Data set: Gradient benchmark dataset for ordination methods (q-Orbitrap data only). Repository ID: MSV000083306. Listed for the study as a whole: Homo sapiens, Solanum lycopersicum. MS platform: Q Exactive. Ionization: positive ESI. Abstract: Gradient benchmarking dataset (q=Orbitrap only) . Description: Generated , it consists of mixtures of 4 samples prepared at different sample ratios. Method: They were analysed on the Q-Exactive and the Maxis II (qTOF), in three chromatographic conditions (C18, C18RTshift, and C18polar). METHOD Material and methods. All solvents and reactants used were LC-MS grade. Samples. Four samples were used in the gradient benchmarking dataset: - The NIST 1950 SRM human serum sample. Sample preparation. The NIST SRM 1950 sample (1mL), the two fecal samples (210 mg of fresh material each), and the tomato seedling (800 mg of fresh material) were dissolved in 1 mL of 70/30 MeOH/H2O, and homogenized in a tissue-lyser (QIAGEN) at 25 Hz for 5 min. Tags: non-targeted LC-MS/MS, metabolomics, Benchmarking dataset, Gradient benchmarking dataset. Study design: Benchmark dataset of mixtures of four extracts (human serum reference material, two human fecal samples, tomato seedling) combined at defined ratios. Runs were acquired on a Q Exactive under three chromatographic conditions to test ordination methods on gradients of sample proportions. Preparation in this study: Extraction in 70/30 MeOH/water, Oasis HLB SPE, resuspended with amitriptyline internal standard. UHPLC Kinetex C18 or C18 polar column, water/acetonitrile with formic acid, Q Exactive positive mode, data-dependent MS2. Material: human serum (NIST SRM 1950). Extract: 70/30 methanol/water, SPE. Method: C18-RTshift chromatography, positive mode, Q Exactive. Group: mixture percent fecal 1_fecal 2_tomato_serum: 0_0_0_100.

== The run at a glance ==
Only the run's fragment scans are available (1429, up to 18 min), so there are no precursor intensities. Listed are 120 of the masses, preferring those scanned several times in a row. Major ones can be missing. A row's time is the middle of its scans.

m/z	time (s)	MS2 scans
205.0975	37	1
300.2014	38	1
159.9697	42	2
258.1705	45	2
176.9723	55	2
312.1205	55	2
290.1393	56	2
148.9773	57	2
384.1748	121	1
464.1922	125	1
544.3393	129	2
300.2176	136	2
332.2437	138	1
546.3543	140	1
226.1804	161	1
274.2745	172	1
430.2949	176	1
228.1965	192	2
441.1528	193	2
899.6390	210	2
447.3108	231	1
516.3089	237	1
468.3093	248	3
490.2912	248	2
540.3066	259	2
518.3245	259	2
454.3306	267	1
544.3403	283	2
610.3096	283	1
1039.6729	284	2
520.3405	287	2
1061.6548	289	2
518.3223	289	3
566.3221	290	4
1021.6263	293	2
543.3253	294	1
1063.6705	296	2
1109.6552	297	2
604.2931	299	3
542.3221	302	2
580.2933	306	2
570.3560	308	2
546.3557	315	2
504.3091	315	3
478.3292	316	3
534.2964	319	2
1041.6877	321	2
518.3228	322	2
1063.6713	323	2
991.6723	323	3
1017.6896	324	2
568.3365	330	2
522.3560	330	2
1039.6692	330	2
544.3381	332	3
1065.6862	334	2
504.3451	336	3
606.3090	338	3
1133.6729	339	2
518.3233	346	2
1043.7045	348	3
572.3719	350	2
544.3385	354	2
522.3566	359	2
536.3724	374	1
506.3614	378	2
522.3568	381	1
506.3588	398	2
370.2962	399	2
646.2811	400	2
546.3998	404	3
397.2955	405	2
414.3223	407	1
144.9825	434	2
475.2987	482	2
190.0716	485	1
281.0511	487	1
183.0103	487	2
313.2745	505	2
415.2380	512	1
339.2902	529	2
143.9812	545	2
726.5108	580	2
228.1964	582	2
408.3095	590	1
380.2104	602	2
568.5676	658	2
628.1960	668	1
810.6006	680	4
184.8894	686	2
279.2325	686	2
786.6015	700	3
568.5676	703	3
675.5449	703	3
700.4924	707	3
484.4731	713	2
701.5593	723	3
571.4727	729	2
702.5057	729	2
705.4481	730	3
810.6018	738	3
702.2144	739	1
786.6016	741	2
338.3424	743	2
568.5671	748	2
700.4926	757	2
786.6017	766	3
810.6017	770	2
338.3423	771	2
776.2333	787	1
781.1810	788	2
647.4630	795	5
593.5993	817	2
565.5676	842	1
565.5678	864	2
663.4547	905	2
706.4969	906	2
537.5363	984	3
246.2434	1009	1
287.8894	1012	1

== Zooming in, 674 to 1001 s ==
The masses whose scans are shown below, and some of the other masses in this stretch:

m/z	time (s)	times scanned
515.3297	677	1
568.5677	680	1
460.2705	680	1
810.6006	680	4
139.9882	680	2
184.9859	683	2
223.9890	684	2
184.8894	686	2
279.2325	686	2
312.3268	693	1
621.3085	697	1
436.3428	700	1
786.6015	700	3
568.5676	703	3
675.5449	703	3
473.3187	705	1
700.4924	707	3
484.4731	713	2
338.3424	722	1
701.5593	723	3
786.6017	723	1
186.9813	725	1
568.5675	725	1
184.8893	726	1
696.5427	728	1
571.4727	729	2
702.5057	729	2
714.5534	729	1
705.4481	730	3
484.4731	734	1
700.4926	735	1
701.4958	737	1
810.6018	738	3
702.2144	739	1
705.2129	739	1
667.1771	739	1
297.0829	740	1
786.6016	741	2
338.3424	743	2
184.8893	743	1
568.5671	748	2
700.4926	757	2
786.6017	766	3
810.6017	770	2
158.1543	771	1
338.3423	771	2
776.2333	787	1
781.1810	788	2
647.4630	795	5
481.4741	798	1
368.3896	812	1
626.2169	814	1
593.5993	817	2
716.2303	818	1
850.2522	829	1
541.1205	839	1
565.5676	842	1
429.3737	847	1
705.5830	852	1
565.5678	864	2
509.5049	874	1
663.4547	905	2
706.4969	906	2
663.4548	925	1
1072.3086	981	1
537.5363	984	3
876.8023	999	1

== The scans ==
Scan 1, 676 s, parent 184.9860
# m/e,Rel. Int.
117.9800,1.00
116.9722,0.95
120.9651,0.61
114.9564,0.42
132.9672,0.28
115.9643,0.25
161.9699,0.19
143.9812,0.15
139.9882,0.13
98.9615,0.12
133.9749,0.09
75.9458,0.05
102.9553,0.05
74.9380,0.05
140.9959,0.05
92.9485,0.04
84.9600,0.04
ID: Likely inorganic or metal-containing ion. (p = 0.80)

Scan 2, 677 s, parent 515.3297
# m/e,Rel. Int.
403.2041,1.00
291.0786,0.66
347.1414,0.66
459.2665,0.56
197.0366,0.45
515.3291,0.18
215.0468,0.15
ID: Likely formula C31H47O4P ([M+H]+, ion C31H48O4P+). (p = 0.81).
Peaks: 197.0366 C9H10O3P+ | 215.0468 C9H12O4P+ | 291.0786 C15H16O4P+ | 347.1414 C19H24O4P+ (loss of C12H24) | 403.2041 C23H32O4P+ (loss of C8H16) | 459.2665 C27H40O4P+ (loss of C4H8) | 515.3291 C31H48O4P+ precursor

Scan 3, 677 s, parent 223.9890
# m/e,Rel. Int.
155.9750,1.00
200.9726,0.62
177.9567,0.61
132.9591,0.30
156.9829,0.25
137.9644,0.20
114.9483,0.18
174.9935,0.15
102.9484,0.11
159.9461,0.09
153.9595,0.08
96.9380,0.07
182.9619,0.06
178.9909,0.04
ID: Likely inorganic or metal-containing ion. (p = 0.80)

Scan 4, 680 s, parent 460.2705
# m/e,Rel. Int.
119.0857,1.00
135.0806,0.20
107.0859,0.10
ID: Tentative formulas, best first: C26H38NO6+, score 0.86. If C26H38NO6+: fragment formulas: 135.0806 C9H11O+, 119.0857 C9H11+, 107.0859 C8H11+.

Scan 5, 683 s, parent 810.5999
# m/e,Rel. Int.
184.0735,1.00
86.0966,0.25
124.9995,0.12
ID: Fragments are those of a phosphatidylcholine. Mass fits PC 38:4, C46H84NO8P, as [M+H]+. Sum composition; the individual chains are not resolved.
Peaks: 86.0966 C5H12N+ | 124.9995 C2H6O4P+ | 184.0735 C5H15NO4P+

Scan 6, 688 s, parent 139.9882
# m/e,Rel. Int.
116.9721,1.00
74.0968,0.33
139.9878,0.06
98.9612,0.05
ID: Likely inorganic or metal-containing ion. (p = 0.80)

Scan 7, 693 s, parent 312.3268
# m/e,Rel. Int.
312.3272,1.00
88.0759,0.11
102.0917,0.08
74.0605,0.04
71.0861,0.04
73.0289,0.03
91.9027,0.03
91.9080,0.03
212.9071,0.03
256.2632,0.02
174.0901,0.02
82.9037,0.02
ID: Likely formula C20H41NO ([M+H]+, ion C20H42NO+). (p = 0.91).
Peaks: 71.0861 C5H11+ | 74.0605 C3H8NO+ | 88.0759 C4H10NO+ | 102.0917 C5H12NO+ | 256.2632 C16H34NO+ (loss of C4H8) | 312.3272 C20H42NO+ precursor
Structure candidates for C20H41NO [M+H]+, most likely first: 4-hexadecylmorpholine, CCCCCCCCCCCCCCCCN1CCOCC1 16% | Icosanamide, CCCCCCCCCCCCCCCCCCCC(N)=O 14% | N-butylhexadecanamide, CCCCCCCCCCCCCCCC(=O)NCCCC 3% | none of these 67%

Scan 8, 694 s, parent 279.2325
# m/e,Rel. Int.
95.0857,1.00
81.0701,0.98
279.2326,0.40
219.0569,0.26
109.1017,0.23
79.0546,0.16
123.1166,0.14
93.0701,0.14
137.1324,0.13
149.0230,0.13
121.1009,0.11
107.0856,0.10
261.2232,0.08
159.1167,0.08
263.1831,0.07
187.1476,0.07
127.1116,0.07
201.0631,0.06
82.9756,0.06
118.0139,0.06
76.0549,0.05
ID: Ion formula C18H31O2+; adduct and structure open. (p = 1.00). Likely class: Fatty Acyls.
Peaks: 79.0546 C6H7+ | 81.0701 C6H9+ (loss of C12H22O2) | 93.0701 C7H9+ (loss of C11H22O2) | 95.0857 C7H11+ (loss of C11H20O2) | 107.0856 C8H11+ (loss of C10H20O2) | 109.1017 C8H13+ (loss of C10H18O2) | 121.1009 C9H13+ (loss of C9H18O2) | 123.1166 C9H15+ (loss of C9H16O2) | 127.1116 C8H15O+ (loss of C10H16O) | 137.1324 C10H17+ (loss of C8H14O2) | 279.2326 C18H31O2+ precursor

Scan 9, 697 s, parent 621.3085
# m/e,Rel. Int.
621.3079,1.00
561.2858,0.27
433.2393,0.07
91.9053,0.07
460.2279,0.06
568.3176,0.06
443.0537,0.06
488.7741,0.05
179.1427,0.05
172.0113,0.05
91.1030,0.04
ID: Best ion formula, uncertain: C37H41N4O5+. (p = 0.50).
Peaks: 172.0113 C5H4N2O5+• | 179.1427 C12H19O+ | 460.2279 C32H30NO2+ (loss of C5H11N3O3) | 561.2858 C35H37N4O3+ (loss of C2H4O2) | 621.3079 C37H41N4O5+ precursor

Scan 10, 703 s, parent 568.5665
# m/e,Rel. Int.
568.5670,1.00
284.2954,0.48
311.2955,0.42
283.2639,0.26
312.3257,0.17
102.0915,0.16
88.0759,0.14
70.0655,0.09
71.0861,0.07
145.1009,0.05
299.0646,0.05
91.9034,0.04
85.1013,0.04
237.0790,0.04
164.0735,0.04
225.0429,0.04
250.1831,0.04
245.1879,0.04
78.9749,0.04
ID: Ion formula C36H74NO3+; adduct and structure open. (p = 0.99). Likely class: Fatty Acyls.
Peaks: 71.0861 C5H11+ | 85.1013 C6H13+ | 145.1009 C11H13+ | 283.2639 C18H35O2+ | 284.2954 C18H38NO+ | 311.2955 C20H39O2+ | 312.3257 C20H42NO+ | 568.5670 C36H74NO3+ precursor

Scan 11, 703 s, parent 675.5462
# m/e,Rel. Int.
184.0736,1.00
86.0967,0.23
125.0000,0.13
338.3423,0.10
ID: Lipid: SM 32:1;O2 (C37H75N2O6P, [M+H]+). Sum composition; the individual chains are not resolved.
Peaks: 86.0967 C5H12N+ | 125.0000 C2H6O4P+ | 184.0736 C5H15NO4P+ | 338.3423 C22H44NO+

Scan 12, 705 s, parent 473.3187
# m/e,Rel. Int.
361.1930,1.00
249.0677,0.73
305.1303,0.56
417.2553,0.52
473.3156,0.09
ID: Likely formula C29H45O3P ([M+H]+, ion C29H46O3P+). (p = 0.92).
Peaks: 249.0677 C13H14O3P+ | 305.1303 C17H22O3P+ (loss of C12H24) | 361.1930 C21H30O3P+ (loss of C8H16) | 417.2553 C25H38O3P+ (loss of C4H8) | 473.3156 C29H46O3P+ precursor
Structure candidates for C29H45O3P [M+H]+, most likely first: CC(C)(C)c1ccc(OP(C)(=O)Oc2ccc(C(C)(C)C)cc2C(C)(C)C)c(C(C)(C)C)c1 25% | bis(2,4-ditert-butylphenyl) methyl phosphite, COP(Oc1ccc(C(C)(C)C)cc1C(C)(C)C)Oc1ccc(C(C)(C)C)cc1C(C)(C)C 14% | Cc1cc(C(C)(C)C)c(OP(O)Oc2ccc(C(C)(C)C)cc2C(C)(C)C)c(C(C)(C)C)c1 11% | none of these 50%

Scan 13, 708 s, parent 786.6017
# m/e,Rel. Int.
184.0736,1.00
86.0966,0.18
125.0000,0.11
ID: PC 36:2, C44H84NO8P, [M+H]+; phosphatidylcholine by its class-specific fragments. Sum composition; the individual chains are not resolved.
Peaks: 86.0966 C5H12N+ | 125.0000 C2H6O4P+ | 184.0736 C5H15NO4P+

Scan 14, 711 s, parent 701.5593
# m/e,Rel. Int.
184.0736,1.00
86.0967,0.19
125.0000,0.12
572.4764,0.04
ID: Level 3: SM 34:2;O2 | C39H77N2O6P | [M+H]+.
Peaks: 86.0967 C5H12N+ | 125.0000 C2H6O4P+ | 184.0736 C5H15NO4P+

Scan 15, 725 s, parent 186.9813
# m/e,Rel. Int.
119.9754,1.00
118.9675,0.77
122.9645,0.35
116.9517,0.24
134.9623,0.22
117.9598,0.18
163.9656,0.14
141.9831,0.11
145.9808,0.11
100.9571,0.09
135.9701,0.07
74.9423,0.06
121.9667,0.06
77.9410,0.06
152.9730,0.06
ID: Likely inorganic or metal-containing ion. (p = 0.80)

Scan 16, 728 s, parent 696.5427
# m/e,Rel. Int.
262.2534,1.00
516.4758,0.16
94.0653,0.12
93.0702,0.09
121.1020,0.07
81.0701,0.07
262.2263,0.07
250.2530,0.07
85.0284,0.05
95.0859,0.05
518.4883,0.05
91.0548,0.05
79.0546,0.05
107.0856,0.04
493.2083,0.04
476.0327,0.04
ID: Likely formula C40H73NO8 ([M+H]+, ion C40H74NO8+). (p = 0.95). Likely class: Sphingolipids.
Peaks: 79.0546 C6H7+ | 81.0701 C6H9+ | 85.0284 C4H5O2+ | 91.0548 C7H7+ | 93.0702 C7H9+ | 94.0653 C6H8N+ | 95.0859 C7H11+ | 107.0856 C8H11+ | 121.1020 C9H13+ | 250.2530 C17H32N+ | 262.2534 C18H32N+

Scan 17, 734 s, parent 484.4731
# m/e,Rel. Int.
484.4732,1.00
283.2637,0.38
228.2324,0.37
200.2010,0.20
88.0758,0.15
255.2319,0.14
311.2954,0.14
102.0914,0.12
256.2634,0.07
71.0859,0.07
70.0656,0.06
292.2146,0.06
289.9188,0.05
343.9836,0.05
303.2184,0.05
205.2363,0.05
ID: Ion formula C30H62NO3+; adduct and structure open. (p = 0.97).
Peaks: 71.0859 C5H11+ | 200.2010 C12H26NO+ | 228.2324 C14H30NO+ | 255.2319 C16H31O2+ | 256.2634 C16H34NO+ | 283.2637 C18H35O2+ | 311.2954 C20H39O2+ (loss of C10H23NO) | 484.4732 C30H62NO3+ precursor

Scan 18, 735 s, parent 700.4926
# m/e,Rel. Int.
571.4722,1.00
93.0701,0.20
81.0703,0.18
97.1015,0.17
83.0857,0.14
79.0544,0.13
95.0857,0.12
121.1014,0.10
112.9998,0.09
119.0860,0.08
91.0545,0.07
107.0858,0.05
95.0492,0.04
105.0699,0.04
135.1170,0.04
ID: Likely formula C38H67O8P ([M+NH4]+, ion C38H71NO8P+). (p = 0.91).
Peaks: 79.0544 C6H7+ | 81.0703 C6H9+ | 83.0857 C6H11+ | 91.0545 C7H7+ | 93.0701 C7H9+ | 95.0492 C6H7O+ | 95.0857 C7H11+ | 97.1015 C7H13+ | 105.0699 C8H9+ | 107.0858 C8H11+ | 112.9998 CH6O4P+ | 119.0860 C9H11+ | 121.1014 C9H13+ | 135.1170 C10H15+ | 571.4722 C37H63O4+
Structure candidates for C38H67O8P [M+NH4]+, most likely first: CCC=CCC=CCC=CCCCCCCCC(=O)OC(COC(=O)CCCCCCCC=CCCCCCC)COP(=O)(O)OC 28% | CCC=CCC=CCC=CCCCCCC(=O)OC(COC(=O)CCCCCCCC=CCCCCCCCC)COP(=O)(O)OC 22% | CCC=CCC=CCC=CCCCCCCCCCC(=O)OC(COC(=O)CCCCCCCC=CCCCC)COP(=O)(O)OC 6% | none of these 44%

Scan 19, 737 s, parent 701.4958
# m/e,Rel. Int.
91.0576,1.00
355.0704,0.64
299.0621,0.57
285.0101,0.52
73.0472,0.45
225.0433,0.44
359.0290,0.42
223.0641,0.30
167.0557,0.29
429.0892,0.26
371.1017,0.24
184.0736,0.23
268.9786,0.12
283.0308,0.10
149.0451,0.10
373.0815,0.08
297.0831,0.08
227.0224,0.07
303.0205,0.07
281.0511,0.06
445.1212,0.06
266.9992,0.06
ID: Likely siloxane background ion. (p = 0.95)

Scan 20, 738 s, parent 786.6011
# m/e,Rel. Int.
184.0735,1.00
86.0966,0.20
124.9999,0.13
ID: Lipid: PC 36:2 (C44H84NO8P, [M+H]+).
Peaks: 86.0966 C5H12N+ | 124.9999 C2H6O4P+ | 184.0735 C5H15NO4P+

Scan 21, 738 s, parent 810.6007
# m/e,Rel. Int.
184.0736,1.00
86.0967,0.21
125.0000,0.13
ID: PC 38:4, C46H84NO8P, [M+H]+; phosphatidylcholine by its class-specific fragments.
Peaks: 86.0967 C5H12N+ | 125.0000 C2H6O4P+ | 184.0736 C5H15NO4P+

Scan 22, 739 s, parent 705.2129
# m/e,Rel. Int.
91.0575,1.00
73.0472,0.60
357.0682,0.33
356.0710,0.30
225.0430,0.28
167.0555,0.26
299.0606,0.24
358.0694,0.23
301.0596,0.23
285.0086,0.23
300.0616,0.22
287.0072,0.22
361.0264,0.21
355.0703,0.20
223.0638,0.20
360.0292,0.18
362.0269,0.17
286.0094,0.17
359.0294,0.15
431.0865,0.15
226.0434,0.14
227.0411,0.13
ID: Not annotated.

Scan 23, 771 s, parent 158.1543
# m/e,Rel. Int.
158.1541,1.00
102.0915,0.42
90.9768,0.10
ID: Likely formula C9H19NO ([M+H]+, ion C9H20NO+). (p = 0.92).
Peaks: 102.0915 C5H12NO+ (loss of C4H8) | 158.1541 C9H20NO+ precursor

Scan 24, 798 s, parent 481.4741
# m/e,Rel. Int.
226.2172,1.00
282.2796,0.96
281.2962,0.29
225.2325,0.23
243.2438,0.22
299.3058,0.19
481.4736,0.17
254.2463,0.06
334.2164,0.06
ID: Likely formula C30H60N2O2 ([M+H]+, ion C30H61N2O2+). (p = 0.96).
Peaks: 225.2325 C14H29N2+ | 226.2172 C14H28NO+ | 243.2438 C14H31N2O+ | 281.2962 C18H37N2+ | 282.2796 C18H36NO+ (loss of C12H25NO) | 299.3058 C18H39N2O+ (loss of C12H22O) | 481.4736 C30H61N2O2+ precursor
Structure candidates for C30H60N2O2 [M+H]+, most likely first: CCCCCCCCCCCCCCCC(=O)NCCNC(=O)CCCCCCCCCCC (in silico) 18% | none of these 82%

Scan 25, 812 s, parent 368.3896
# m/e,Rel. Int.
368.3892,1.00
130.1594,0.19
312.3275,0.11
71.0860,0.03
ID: Likely formula C24H49NO ([M+H]+, ion C24H50NO+). (p = 0.98). Likely class: Fatty Acyls.
Peaks: 71.0860 C5H11+ | 130.1594 C8H20N+ | 312.3275 C20H42NO+ (loss of C4H8) | 368.3892 C24H50NO+ precursor
Structure candidates for C24H49NO [M+H]+, most likely first: N,N-dibutylhexadecanamide, CCCCCCCCCCCCCCCC(=O)N(CCCC)CCCC 50% | none of these 50%

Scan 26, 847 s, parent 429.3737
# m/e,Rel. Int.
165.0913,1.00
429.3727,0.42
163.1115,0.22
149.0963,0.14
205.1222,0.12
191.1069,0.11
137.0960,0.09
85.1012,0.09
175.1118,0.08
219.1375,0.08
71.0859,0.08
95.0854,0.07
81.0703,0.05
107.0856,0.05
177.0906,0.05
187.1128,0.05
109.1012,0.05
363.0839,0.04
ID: Ion formula C29H49O2+; adduct and structure open. (p = 0.98). Likely class: Prenol lipids.
Peaks: 71.0859 C5H11+ | 81.0703 C6H9+ | 85.1012 C6H13+ | 95.0854 C7H11+ | 107.0856 C8H11+ | 109.1012 C8H13+ | 137.0960 C9H13O+ | 149.0963 C10H13O+ | 163.1115 C11H15O+ | 165.0913 C10H13O2+ | 175.1118 C12H15O+ | 177.0906 C11H13O2+ | 187.1128 C13H15O+ | 191.1069 C12H15O2+ | 205.1222 C13H17O2+ | 219.1375 C14H19O2+ | 429.3727 C29H49O2+ precursor

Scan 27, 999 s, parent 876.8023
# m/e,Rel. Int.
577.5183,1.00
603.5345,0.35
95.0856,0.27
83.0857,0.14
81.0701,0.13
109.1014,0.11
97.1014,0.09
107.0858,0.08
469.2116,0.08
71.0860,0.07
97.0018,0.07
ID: Lipid: TG 52:2 (C55H102O6, [M+NH4]+).
Peaks: 71.0860 C5H11+ | 81.0701 C6H9+ | 83.0857 C6H11+ | 95.0856 C7H11+ | 97.1014 C7H13+ | 107.0858 C8H11+ | 109.1014 C8H13+ | 577.5183 C37H69O4+ | 603.5345 C39H71O4+

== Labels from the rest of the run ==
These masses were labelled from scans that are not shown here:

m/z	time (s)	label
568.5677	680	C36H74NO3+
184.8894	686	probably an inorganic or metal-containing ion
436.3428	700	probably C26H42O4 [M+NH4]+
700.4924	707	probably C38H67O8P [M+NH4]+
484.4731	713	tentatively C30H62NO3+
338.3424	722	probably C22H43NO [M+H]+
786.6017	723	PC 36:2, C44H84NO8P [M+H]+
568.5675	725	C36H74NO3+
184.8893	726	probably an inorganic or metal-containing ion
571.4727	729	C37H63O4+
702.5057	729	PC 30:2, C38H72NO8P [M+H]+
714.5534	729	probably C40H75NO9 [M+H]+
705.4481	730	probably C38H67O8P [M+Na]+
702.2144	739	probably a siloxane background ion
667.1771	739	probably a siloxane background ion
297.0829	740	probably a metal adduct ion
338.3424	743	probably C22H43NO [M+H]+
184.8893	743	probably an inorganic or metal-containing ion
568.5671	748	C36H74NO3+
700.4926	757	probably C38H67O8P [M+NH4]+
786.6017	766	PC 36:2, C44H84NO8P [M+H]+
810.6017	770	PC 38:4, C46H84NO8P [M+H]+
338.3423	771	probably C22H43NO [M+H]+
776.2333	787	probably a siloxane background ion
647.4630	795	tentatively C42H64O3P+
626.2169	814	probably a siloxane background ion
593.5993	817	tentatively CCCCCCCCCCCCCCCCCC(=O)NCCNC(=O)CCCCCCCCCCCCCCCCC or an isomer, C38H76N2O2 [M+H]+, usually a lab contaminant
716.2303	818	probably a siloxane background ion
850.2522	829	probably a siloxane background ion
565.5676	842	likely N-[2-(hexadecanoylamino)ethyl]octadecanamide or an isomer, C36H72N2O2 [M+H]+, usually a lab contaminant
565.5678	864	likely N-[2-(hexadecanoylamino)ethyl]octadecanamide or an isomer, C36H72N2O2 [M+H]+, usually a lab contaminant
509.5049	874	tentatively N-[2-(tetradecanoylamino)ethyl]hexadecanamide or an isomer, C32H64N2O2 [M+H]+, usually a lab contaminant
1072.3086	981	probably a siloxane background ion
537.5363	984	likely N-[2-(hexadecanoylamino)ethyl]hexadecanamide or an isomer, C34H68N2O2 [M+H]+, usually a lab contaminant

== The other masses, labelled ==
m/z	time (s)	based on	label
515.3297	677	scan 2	probably C31H47O4P [M+H]+
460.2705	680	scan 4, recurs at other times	no label (perhaps background, or a peak's tail)
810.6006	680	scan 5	PC 38:4, C46H84NO8P [M+H]+
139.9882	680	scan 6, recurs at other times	probably an inorganic or metal-containing ion (perhaps background, or a peak's tail)
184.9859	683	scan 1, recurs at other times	probably an inorganic or metal-containing ion (perhaps background, or a peak's tail)
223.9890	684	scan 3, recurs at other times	probably an inorganic or metal-containing ion (perhaps background, or a peak's tail)
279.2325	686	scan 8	C18H31O2+
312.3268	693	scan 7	probably C20H41NO [M+H]+
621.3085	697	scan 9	tentatively C37H41N4O5+
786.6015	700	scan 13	PC 36:2, C44H84NO8P [M+H]+
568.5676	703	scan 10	C36H74NO3+
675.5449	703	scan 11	SM 32:1;O2, C37H75N2O6P [M+H]+
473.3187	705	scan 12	probably C29H45O3P [M+H]+
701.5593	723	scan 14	SM 34:2;O2, C39H77N2O6P [M+H]+
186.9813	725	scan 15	probably an inorganic or metal-containing ion
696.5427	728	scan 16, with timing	probably [M+H-H2O]+ of the molecule that gives 714.5534 (C40H75NO9)
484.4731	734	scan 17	C30H62NO3+
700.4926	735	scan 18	probably C38H67O8P [M+NH4]+
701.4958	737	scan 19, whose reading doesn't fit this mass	no label
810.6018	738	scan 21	PC 38:4, C46H84NO8P [M+H]+
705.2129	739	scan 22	no label
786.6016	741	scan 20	PC 36:2, C44H84NO8P [M+H]+
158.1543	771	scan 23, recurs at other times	probably C9H19NO [M+H]+ (perhaps background, or a peak's tail)
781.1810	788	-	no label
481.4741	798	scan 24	probably C30H60N2O2 [M+H]+
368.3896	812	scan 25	probably C24H49NO [M+H]+
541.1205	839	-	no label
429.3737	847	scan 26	C29H49O2+
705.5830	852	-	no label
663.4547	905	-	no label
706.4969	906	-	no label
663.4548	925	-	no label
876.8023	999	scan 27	TG 52:2, C55H102O6 [M+NH4]+

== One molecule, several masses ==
- At 729 s, 2 masses probably come from one molecule, C40H75NO9: 714.5534 [M+H]+ and 696.5427 [M+H-H2O]+.